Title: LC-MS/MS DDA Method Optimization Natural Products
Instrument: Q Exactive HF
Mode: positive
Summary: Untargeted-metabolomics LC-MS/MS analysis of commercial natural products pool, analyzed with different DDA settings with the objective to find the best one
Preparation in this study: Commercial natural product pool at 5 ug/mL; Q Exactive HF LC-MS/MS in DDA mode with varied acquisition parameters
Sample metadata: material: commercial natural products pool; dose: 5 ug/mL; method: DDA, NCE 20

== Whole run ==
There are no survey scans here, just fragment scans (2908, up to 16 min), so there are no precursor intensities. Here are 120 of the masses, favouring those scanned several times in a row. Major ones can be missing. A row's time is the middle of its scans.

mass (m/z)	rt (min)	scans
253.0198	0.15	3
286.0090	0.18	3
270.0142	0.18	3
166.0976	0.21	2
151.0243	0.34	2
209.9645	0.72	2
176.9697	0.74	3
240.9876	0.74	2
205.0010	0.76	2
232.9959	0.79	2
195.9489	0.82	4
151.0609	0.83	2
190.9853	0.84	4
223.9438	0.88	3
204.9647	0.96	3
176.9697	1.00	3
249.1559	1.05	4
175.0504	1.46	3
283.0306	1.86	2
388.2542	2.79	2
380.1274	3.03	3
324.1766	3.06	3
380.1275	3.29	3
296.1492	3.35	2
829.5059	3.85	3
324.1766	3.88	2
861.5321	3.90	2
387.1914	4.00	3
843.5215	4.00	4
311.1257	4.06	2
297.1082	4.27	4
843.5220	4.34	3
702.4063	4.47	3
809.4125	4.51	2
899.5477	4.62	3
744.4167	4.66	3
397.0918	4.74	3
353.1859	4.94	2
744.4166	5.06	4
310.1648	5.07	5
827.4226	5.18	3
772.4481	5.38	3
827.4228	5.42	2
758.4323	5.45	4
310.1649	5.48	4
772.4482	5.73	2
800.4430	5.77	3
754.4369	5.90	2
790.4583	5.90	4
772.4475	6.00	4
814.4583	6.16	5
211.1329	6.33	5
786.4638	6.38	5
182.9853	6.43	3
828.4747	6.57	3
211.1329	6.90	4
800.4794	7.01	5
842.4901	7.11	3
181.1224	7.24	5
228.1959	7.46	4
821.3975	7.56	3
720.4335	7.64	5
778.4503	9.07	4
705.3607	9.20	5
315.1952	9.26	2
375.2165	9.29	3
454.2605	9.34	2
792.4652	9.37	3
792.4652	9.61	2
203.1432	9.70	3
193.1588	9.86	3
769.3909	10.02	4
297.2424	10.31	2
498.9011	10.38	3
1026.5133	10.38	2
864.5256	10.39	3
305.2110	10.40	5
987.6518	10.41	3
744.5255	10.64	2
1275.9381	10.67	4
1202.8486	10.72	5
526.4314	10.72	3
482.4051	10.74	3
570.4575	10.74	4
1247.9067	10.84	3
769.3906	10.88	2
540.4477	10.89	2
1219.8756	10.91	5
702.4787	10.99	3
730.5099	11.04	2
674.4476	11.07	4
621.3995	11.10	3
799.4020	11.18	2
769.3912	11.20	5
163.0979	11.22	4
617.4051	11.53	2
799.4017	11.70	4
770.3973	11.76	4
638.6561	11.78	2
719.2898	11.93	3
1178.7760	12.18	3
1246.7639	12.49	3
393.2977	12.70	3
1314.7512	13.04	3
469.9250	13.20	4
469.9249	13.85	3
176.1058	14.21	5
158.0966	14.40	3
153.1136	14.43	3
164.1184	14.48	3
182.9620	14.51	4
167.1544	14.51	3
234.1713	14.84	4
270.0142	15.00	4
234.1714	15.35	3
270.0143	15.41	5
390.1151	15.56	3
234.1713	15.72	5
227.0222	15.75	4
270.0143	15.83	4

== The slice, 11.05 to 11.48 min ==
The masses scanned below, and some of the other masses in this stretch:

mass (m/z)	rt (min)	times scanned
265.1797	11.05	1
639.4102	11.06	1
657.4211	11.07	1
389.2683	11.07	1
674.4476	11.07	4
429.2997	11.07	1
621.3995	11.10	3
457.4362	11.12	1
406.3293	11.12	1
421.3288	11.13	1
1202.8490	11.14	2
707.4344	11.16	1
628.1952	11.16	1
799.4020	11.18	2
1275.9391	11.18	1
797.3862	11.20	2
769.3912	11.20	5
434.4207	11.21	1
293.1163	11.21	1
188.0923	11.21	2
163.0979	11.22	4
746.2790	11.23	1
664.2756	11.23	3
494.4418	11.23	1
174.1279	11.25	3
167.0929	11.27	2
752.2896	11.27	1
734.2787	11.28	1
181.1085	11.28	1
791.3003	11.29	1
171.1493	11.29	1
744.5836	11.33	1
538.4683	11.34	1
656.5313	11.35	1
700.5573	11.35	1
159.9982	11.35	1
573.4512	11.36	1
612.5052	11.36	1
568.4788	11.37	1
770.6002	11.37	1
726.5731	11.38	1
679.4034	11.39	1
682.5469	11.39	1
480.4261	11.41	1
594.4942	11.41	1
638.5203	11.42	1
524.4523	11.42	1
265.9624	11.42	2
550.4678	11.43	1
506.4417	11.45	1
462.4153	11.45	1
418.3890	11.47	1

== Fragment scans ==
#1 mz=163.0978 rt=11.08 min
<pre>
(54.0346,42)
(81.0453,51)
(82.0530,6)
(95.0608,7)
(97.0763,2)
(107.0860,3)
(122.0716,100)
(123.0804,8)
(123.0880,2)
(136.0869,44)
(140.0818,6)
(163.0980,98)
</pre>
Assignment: The ion is C8H11N4+. Confidence 1.00.
Peak assignments: 54.0346 C3H4N+ (loss of C5H7N3); 81.0453 C4H5N2+ (loss of C4H6N2); 95.0608 C5H7N2+ (loss of C3H4N2); 122.0716 C6H8N3+ (loss of C2H3N); 136.0869 C7H10N3+ (loss of HCN); 163.0980 C8H11N4+ (precursor)

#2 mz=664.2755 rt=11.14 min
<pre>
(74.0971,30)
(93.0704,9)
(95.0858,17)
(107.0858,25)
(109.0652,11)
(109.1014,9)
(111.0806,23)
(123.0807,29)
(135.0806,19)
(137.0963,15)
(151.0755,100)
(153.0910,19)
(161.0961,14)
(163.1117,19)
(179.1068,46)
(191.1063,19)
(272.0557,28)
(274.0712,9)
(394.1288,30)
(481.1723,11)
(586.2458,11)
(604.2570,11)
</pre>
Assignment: The ion is C36H42NO11+. Confidence 0.91.
Peak assignments: 74.0971 C4H12N+; 93.0704 C7H9+; 95.0858 C7H11+; 107.0858 C8H11+; 109.0652 C7H9O+; 109.1014 C8H13+; 111.0806 C7H11O+; 123.0807 C8H11O+; 135.0806 C9H11O+; 137.0963 C9H13O+; 151.0755 C9H11O2+; 153.0910 C9H13O2+; 161.0961 C11H13O+; 163.1117 C11H15O+; 179.1068 C11H15O2+; 191.1063 C12H15O2+; 272.0557 C14H10NO5+; 274.0712 C14H12NO5+; 394.1288 C22H20NO6+; 481.1723 C23H29O11+ (loss of C13H13N); 586.2458 C34H36NO8+ (loss of C2H6O3)

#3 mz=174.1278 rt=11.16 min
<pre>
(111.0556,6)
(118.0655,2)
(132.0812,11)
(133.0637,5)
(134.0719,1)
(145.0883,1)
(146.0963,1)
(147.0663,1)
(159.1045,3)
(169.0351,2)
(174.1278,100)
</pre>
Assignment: Likely 2,2,4-Trimethyl-1,2-dihydroquinoline, CC1=CC(C)(C)Nc2ccccc21 (C12H15N, [M+H]+). Confidence 0.83. Class: Quinolines and derivatives.
Candidates for C12H15N [M+H]+, with the chance of each: 2,2,4-Trimethyl-1,2-dihydroquinoline, CC1=CC(C)(C)Nc2ccccc21: 83%; not listed: 17%
Peak assignments: 118.0655 C8H8N+ (loss of C4H8); 132.0812 C9H10N+ (loss of C3H6); 145.0883 C10H11N+•; 146.0963 C10H12N+ (loss of C2H4); 159.1045 C11H13N+•; 174.1278 C12H16N+ (precursor)

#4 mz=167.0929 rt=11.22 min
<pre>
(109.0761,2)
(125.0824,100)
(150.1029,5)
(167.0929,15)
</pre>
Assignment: Ion C7H11N4O+, likely [M+H]+ of C7H10N4O; structure open. Confidence 0.94. Class: Organonitrogen compounds.
Candidates for C7H10N4O [M+H]+, with the chance of each: CC(=O)Nc1nc(C)nc(C)n1 (in silico): 6%; CC(=O)Nc1nnc(C)c(C)n1 (in silico): 5%; N-[6-(methylamino)pyrimidin-4-yl]acetamide, CNc1cc(NC(C)=O)ncn1: 4%; not listed: 85%
Peak assignments: 125.0824 C5H9N4+ (loss of C2H2O); 167.0929 C7H11N4O+ (precursor)

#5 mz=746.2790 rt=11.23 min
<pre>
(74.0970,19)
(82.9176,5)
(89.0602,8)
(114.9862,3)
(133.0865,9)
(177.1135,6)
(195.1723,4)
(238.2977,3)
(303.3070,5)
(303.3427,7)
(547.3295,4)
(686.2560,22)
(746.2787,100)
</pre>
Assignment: By mass alone: 133.0865 C6H13O3+, 89.0602 C4H9O2+, 74.0970 C4H12N+. Possible markers: 133.0865 (polyethylene glycol unit), 89.0602 (polyethylene glycol unit). Formula: undetermined. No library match.

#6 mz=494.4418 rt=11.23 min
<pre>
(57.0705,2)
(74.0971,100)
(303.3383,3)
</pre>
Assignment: Ion formula probably C27H60NO6+. A better scan would help confirm this. Confidence 0.79.

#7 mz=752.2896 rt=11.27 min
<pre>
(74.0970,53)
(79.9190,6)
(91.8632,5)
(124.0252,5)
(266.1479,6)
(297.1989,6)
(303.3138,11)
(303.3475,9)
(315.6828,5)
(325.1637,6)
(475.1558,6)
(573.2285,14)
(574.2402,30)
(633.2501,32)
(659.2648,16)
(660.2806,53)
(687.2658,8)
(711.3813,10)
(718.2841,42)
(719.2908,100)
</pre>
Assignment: The ion is C37H47NNaO14+. A better scan would help confirm this.

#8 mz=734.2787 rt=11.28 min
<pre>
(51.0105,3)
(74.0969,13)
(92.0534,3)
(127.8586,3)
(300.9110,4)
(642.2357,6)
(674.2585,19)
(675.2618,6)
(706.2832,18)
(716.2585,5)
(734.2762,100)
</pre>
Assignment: Ion formula probably C37H45NNaO13+. Confidence 0.68.
Candidates for C37H45NO13 [M+Na]+, with the chance of each: Rifamorpholine C, COC1C=COC2(C)Oc3c(C)c(O)c4c5c(cc(O)c4c3C2=O)NC(=O)C(C)(CC(=O)C2CC2C(O)C(C)C(O)C(C)C(OC(C)=O)C1C)O5: 14%; Rifamorpholine A, COC1C=COC2(C)Oc3c(C)c(O)c4c5c(c(O)c(O)c4c3C2=O)N=C(O)C(C)(C=CC=C(C)C(O)C(C)C(O)C(C)C(OC(C)=O)C1C)O5: 4%; not listed: 82%
Peak assignments: 51.0105 C3HN+•; 74.0969 C4H12N+; 642.2357 C36H36NO10+; 674.2585 C35H41NNaO11+ (loss of C2H4O2); 706.2832 C36H45NNaO12+ (loss of CO); 734.2762 C37H45NNaO13+ (precursor)

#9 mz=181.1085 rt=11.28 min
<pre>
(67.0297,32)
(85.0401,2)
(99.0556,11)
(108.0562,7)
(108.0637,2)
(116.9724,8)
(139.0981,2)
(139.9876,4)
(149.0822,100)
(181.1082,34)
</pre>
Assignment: Ion formula probably C8H13N4O+. Confidence 0.81.
Peak assignments: 67.0297 C3H3N2+ (loss of C5H10N2O); 99.0556 C4H7N2O+ (loss of C4H6N2); 108.0562 C5H6N3+ (loss of C3H7NO); 149.0822 C7H9N4+ (loss of CH4O); 181.1082 C8H13N4O+ (precursor)

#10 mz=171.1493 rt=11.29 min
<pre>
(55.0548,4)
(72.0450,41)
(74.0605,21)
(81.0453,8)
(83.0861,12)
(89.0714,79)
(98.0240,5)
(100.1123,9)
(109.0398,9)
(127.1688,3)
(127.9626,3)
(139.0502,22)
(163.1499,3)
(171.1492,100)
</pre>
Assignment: [M+H]+ of C9H18N2O; a weak lead is 3-Cyclohexyl-1,1-dimethylurea, CN(C)C(=O)NC1CCCCC1 or something close to it. Confidence 0.55.
Candidates for C9H18N2O [M+H]+, with the chance of each: 3-Cyclohexyl-1,1-dimethylurea, CN(C)C(=O)NC1CCCCC1: 32%; not listed: 68%
Peak assignments: 55.0548 C4H7+ (loss of C5H12N2O); 72.0450 C3H6NO+ (loss of C6H13N); 74.0605 C3H8NO+ (loss of C6H11N); 81.0453 C4H5N2+; 83.0861 C6H11+ (loss of C3H8N2O); 89.0714 C3H9N2O+ (loss of C6H10); 100.1123 C6H14N+ (loss of C3H5NO); 171.1492 C9H19N2O+ (precursor)

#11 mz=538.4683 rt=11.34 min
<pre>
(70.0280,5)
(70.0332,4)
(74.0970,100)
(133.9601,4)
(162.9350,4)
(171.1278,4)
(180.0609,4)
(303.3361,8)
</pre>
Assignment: Ion formula probably C29H64NO7+. A better scan would help confirm this. Confidence 0.79.

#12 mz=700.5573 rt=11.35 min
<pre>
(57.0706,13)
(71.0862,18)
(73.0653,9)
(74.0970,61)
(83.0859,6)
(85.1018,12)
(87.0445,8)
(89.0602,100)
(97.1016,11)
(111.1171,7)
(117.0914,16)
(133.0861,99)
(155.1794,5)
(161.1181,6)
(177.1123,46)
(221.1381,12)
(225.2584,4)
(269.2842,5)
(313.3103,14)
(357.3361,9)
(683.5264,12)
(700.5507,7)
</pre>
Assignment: The ion is C36H78NO11+. Confidence 0.97. Class: Organooxygen compounds.
Peak assignments: 57.0706 C4H9+; 71.0862 C5H11+; 73.0653 C4H9O+; 83.0859 C6H11+; 85.1018 C6H13+; 87.0445 C4H7O2+; 89.0602 C4H9O2+; 97.1016 C7H13+; 111.1171 C8H15+; 117.0914 C6H13O2+; 133.0861 C6H13O3+; 155.1794 C11H23+; 161.1181 C8H17O3+; 177.1123 C8H17O4+; 221.1381 C10H21O5+; 269.2842 C18H37O+; 313.3103 C20H41O2+; 357.3361 C22H45O3+; 700.5507 C36H78NO11+ (precursor)

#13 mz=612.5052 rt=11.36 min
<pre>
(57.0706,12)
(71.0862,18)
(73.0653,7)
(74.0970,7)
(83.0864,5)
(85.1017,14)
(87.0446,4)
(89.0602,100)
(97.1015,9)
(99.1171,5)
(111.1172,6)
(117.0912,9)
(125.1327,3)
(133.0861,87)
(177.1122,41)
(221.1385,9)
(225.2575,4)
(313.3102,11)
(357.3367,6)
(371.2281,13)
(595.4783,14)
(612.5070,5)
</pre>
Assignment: [M+NH4]+ of C32H66O9; a weak lead is CCCCCCCCCCCCCCCCOCCOCCOCCOCCOCCOCCOCCOCCO or something close to it. Confidence 0.53. Class: Organooxygen compounds.
Peak assignments: 57.0706 C4H9+; 71.0862 C5H11+; 73.0653 C4H9O+; 83.0864 C6H11+; 85.1017 C6H13+; 87.0446 C4H7O2+; 97.1015 C7H13+; 99.1171 C7H15+; 111.1172 C8H15+; 117.0912 C6H13O2+; 313.3102 C20H41O2+; 371.2281 C16H35O9+; 595.4783 C32H67O9+ (loss of NH3); 612.5070 C32H70NO9+ (precursor)

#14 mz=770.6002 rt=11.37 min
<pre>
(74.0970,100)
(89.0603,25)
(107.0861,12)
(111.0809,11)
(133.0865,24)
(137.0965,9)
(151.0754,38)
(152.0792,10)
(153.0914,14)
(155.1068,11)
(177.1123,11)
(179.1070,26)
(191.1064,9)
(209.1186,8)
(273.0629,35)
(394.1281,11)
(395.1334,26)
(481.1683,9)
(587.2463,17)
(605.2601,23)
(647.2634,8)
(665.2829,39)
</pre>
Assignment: By mass alone: 155.1068 C9H15O2+, 153.0914 C9H13O2+, 137.0965 C9H13O+, 133.0865 C6H13O3+, 111.0809 C7H11O+, 107.0861 C8H11+. Possible markers: 133.0865 (polyethylene glycol unit). Formula: undetermined. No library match.

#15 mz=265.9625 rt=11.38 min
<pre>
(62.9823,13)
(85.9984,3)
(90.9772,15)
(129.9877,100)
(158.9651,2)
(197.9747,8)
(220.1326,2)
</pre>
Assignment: Reads as inorganic or metal-containing ion. Confidence 0.80.

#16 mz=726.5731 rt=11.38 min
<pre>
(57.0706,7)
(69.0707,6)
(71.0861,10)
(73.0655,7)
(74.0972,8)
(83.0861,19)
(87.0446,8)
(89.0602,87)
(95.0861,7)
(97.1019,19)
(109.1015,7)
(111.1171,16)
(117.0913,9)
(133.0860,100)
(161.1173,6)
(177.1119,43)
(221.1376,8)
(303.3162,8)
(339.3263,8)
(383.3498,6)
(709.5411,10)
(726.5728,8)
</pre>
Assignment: [M+NH4]+ of C38H76O11; a weak lead is CCCCCCCCC=CCCCCCCCCOCCOCCOCCOCCOCCOCCOCCOCCOCCOCCO or something close to it. Confidence 0.58.
Peak assignments: 57.0706 C4H9+; 69.0707 C5H9+; 71.0861 C5H11+; 73.0655 C4H9O+; 83.0861 C6H11+; 87.0446 C4H7O2+; 95.0861 C7H11+; 97.1019 C7H13+; 109.1015 C8H13+; 111.1171 C8H15+; 117.0913 C6H13O2+; 161.1173 C8H17O3+; 339.3263 C22H43O2+; 726.5728 C38H80NO11+ (precursor)

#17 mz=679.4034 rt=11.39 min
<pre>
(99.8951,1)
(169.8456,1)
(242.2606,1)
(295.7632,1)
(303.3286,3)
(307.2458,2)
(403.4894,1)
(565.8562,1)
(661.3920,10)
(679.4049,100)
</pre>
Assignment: [M+Na]+ of C35H60O11; a weak lead is Monensin B, COC(C(C)C(=O)O)C(C)C1OC2(CCC(C)(C3CCC(C)(C4OC(C5OC(O)(CO)C(C)CC5C)CC4C)O3)O2)CC(O)C1C or something close to it. Confidence 0.50. Class: Fatty Acyls. A better scan would help confirm this.
Candidates for C35H60O11 [M+Na]+, with the chance of each: Monensin B, COC(C(C)C(=O)O)C(C)C1OC2(CCC(C)(C3CCC(C)(C4OC(C5OC(O)(CO)C(C)CC5C)CC4C)O3)O2)CC(O)C1C: 32%; not listed: 68%
Peak assignments: 661.3920 C35H58NaO10+ (loss of H2O); 679.4049 C35H60NaO11+ (precursor)

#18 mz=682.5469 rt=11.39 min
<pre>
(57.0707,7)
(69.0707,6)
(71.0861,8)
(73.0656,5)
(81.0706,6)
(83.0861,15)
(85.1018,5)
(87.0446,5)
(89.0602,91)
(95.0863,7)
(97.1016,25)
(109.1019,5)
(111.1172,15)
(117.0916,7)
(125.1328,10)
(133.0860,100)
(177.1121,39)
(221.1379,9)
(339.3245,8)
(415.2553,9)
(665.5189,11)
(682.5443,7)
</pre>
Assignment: [M+NH4]+ of C36H72O10; a weak lead is CCCCCCCCC=CCCCCCCCCOCCOCCOCCOCCOCCOCCOCCOCCOCCO or something close to it. Confidence 0.59. Class: Organooxygen compounds.
Peak assignments: 57.0707 C4H9+; 69.0707 C5H9+; 71.0861 C5H11+; 73.0656 C4H9O+; 81.0706 C6H9+; 83.0861 C6H11+; 85.1018 C6H13+; 87.0446 C4H7O2+; 95.0863 C7H11+; 97.1016 C7H13+; 109.1019 C8H13+; 111.1172 C8H15+; 117.0916 C6H13O2+; 125.1328 C9H17+; 415.2553 C18H39O10+; 665.5189 C36H73O10+ (loss of NH3); 682.5443 C36H76NO10+ (precursor)

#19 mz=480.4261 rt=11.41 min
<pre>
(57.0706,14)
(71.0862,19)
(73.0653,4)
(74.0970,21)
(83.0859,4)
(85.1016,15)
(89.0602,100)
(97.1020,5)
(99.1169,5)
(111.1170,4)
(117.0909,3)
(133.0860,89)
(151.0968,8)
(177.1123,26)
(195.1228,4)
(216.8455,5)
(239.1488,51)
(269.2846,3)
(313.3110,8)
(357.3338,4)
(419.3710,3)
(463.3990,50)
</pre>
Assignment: The ion is C26H58NO6+. Confidence 1.00.
Peak assignments: 57.0706 C4H9+; 71.0862 C5H11+; 73.0653 C4H9O+; 83.0859 C6H11+; 85.1016 C6H13+; 97.1020 C7H13+; 99.1169 C7H15+; 111.1170 C8H15+; 151.0968 C6H15O4+; 195.1228 C8H19O5+; 239.1488 C10H23O6+; 463.3990 C26H55O6+ (loss of NH3)

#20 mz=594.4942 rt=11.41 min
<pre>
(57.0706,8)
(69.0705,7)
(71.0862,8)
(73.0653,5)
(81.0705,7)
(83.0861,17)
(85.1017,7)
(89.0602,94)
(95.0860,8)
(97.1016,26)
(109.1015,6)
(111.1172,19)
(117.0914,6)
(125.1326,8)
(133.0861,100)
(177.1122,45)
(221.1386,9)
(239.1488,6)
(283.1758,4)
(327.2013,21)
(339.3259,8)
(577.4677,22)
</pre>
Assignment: [M+NH4]+ of C32H64O8; a weak lead is CCCCCCCCC=CCCCCCCCCOCCOCCOCCOCCOCCOCCOCCO or something close to it. Confidence 0.58.
Peak assignments: 57.0706 C4H9+; 69.0705 C5H9+; 71.0862 C5H11+; 73.0653 C4H9O+; 81.0705 C6H9+; 83.0861 C6H11+; 85.1017 C6H13+; 95.0860 C7H11+; 97.1016 C7H13+; 109.1015 C8H13+; 111.1172 C8H15+; 117.0914 C6H13O2+; 125.1326 C9H17+; 239.1488 C10H23O6+; 283.1758 C12H27O7+; 327.2013 C14H31O8+; 577.4677 C32H65O8+ (loss of NH3)

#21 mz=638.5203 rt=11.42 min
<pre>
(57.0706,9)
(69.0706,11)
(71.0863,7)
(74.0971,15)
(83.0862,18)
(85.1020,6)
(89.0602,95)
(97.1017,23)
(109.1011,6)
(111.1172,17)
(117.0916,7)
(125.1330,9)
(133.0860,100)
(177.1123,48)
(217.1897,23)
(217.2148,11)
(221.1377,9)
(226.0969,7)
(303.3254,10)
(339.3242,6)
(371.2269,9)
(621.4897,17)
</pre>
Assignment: [M+NH4]+ of C34H68O9; a weak lead is CCCCCCCCC=CCCCCCCCCOCCOCCOCCOCCOCCOCCOCCOCCO or something close to it. Confidence 0.50. Class: Organooxygen compounds.
Peak assignments: 57.0706 C4H9+; 69.0706 C5H9+; 71.0863 C5H11+; 83.0862 C6H11+; 85.1020 C6H13+; 97.1017 C7H13+; 109.1011 C8H13+; 111.1172 C8H15+; 117.0916 C6H13O2+; 125.1330 C9H17+; 371.2269 C16H35O9+

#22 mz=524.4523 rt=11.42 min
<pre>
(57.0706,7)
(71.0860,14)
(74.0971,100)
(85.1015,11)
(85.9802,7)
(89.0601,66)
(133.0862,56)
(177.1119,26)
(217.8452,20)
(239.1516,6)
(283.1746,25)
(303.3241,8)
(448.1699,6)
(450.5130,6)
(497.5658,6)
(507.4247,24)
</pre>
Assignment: Ion formula probably C28H62NO7+. Confidence 0.84.
Peak assignments: 57.0706 C4H9+; 71.0860 C5H11+; 85.1015 C6H13+; 283.1746 C12H27O7+; 507.4247 C28H59O7+ (loss of NH3)

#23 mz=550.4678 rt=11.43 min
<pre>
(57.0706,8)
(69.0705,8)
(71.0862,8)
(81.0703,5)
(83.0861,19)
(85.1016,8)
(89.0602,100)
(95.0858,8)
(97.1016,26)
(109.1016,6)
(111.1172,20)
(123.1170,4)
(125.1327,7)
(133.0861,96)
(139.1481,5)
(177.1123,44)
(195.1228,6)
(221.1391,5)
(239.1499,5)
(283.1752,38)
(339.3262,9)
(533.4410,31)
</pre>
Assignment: [M+NH4]+ of C30H60O7; a weak lead is CCCCCCCCC=CCCCCCCCCOCCOCCOCCOCCOCCOCCO or something close to it. Confidence 0.56.
Peak assignments: 57.0706 C4H9+; 69.0705 C5H9+; 71.0862 C5H11+; 81.0703 C6H9+; 83.0861 C6H11+; 85.1016 C6H13+; 95.0858 C7H11+; 97.1016 C7H13+; 109.1016 C8H13+; 111.1172 C8H15+; 123.1170 C9H15+; 125.1327 C9H17+; 139.1481 C10H19+; 195.1228 C8H19O5+; 239.1499 C10H23O6+; 283.1752 C12H27O7+; 533.4410 C30H61O7+ (loss of NH3)

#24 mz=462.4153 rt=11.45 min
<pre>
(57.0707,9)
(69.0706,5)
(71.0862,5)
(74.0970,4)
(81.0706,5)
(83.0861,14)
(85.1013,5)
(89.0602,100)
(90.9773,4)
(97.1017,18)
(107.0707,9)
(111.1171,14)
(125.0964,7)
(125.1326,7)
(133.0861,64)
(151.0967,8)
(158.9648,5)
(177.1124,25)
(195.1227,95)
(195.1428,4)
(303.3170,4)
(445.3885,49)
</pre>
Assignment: [M+NH4]+ of C26H52O5; a weak lead is 2-[2-[2-(2-octadec-9-enoxyethoxy)ethoxy]ethoxy]ethanol, CCCCCCCCC=CCCCCCCCCOCCOCCOCCOCCO or something close to it. Confidence 0.62. Class: Organooxygen compounds.
Peak assignments: 57.0707 C4H9+; 69.0706 C5H9+; 71.0862 C5H11+; 81.0706 C6H9+; 83.0861 C6H11+; 85.1013 C6H13+; 97.1017 C7H13+; 107.0707 C4H11O3+; 111.1171 C8H15+; 125.0964 C8H13O+; 125.1326 C9H17+; 151.0967 C6H15O4+; 195.1227 C8H19O5+; 445.3885 C26H53O5+ (loss of NH3)

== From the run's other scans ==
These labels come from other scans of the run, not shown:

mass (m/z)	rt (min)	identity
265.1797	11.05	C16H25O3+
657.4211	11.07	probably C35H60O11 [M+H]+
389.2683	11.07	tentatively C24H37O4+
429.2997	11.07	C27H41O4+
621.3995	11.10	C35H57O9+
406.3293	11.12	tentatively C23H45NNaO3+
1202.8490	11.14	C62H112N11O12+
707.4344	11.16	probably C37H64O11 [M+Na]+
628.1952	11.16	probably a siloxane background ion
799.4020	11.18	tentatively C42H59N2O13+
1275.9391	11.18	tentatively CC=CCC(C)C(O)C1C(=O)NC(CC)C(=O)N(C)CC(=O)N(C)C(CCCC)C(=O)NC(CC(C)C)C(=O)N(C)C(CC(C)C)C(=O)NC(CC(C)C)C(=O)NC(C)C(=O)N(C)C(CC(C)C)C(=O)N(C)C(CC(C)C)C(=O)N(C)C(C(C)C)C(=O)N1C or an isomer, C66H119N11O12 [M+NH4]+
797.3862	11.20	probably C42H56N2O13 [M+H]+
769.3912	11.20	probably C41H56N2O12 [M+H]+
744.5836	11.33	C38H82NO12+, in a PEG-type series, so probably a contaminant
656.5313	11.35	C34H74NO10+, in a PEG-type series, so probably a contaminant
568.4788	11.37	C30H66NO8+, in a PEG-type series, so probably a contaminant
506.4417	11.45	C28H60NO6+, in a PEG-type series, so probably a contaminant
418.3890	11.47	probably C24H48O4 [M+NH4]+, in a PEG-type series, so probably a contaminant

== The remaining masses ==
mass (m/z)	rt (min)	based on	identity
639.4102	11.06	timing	probably [M+H-H2O]+ of the molecule that gives 657.4211 (C35H60O11)
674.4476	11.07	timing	probably [M+NH4]+ of the molecule that gives 657.4211 (C35H60O11)
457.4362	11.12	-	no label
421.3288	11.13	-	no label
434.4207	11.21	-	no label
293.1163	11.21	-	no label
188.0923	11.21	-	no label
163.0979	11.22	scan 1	C8H11N4+
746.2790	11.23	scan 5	no label
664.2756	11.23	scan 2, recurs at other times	C36H42NO11+ (perhaps background, or a peak's tail)
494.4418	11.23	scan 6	tentatively C27H60NO6+
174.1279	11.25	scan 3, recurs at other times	likely 2,2,4-Trimethyl-1,2-dihydroquinoline, C12H15N [M+H]+, usually a lab contaminant (perhaps background, or a peak's tail)
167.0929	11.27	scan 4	probably C7H10N4O [M+H]+
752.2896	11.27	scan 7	probably C37H47NNaO14+
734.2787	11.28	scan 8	tentatively C37H45NNaO13+
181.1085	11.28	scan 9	tentatively C8H13N4O+
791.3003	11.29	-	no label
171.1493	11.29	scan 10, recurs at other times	tentatively 3-Cyclohexyl-1,1-dimethylurea or an isomer, C9H18N2O [M+H]+ (perhaps background, or a peak's tail)
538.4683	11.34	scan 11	tentatively C29H64NO7+
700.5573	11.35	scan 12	C36H78NO11+, in a PEG-type series, so probably a contaminant
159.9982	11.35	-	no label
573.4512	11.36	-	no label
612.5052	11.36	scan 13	tentatively CCCCCCCCCCCCCCCCOCCOCCOCCOCCOCCOCCOCCOCCO or an isomer, C32H66O9 [M+NH4]+, usually a lab contaminant
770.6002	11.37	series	likely a PEG-type polymer or detergent, in a series with steps of C2H4O
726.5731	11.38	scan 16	tentatively CCCCCCCCC=CCCCCCCCCOCCOCCOCCOCCOCCOCCOCCOCCOCCOCCO or an isomer, C38H76O11 [M+NH4]+, usually a lab contaminant
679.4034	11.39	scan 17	tentatively Monensin B or an isomer, C35H60O11 [M+Na]+
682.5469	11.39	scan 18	tentatively CCCCCCCCC=CCCCCCCCCOCCOCCOCCOCCOCCOCCOCCOCCOCCO or an isomer, C36H72O10 [M+NH4]+, usually a lab contaminant
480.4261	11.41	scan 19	C26H58NO6+, in a PEG-type series, so probably a contaminant
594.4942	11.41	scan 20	tentatively CCCCCCCCC=CCCCCCCCCOCCOCCOCCOCCOCCOCCOCCO or an isomer, C32H64O8 [M+NH4]+, usually a lab contaminant
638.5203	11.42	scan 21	tentatively CCCCCCCCC=CCCCCCCCCOCCOCCOCCOCCOCCOCCOCCOCCO or an isomer, C34H68O9 [M+NH4]+, usually a lab contaminant
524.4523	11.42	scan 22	tentatively C28H62NO7+, in a PEG-type series, so probably a contaminant
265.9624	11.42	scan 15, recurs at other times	probably an inorganic or metal-containing ion (perhaps background, or a peak's tail)
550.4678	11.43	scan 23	tentatively CCCCCCCCC=CCCCCCCCCOCCOCCOCCOCCOCCOCCO or an isomer, C30H60O7 [M+NH4]+, usually a lab contaminant
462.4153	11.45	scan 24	tentatively 2-[2-[2-(2-octadec-9-enoxyethoxy)ethoxy]ethoxy]ethanol or an isomer, C26H52O5 [M+NH4]+, usually a lab contaminant

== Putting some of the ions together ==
- At 11.07 min, 3 masses probably come from one molecule, C35H60O11: 657.4211 [M+H]+, 674.4476 [M+NH4]+ and 639.4102 [M+H-H2O]+.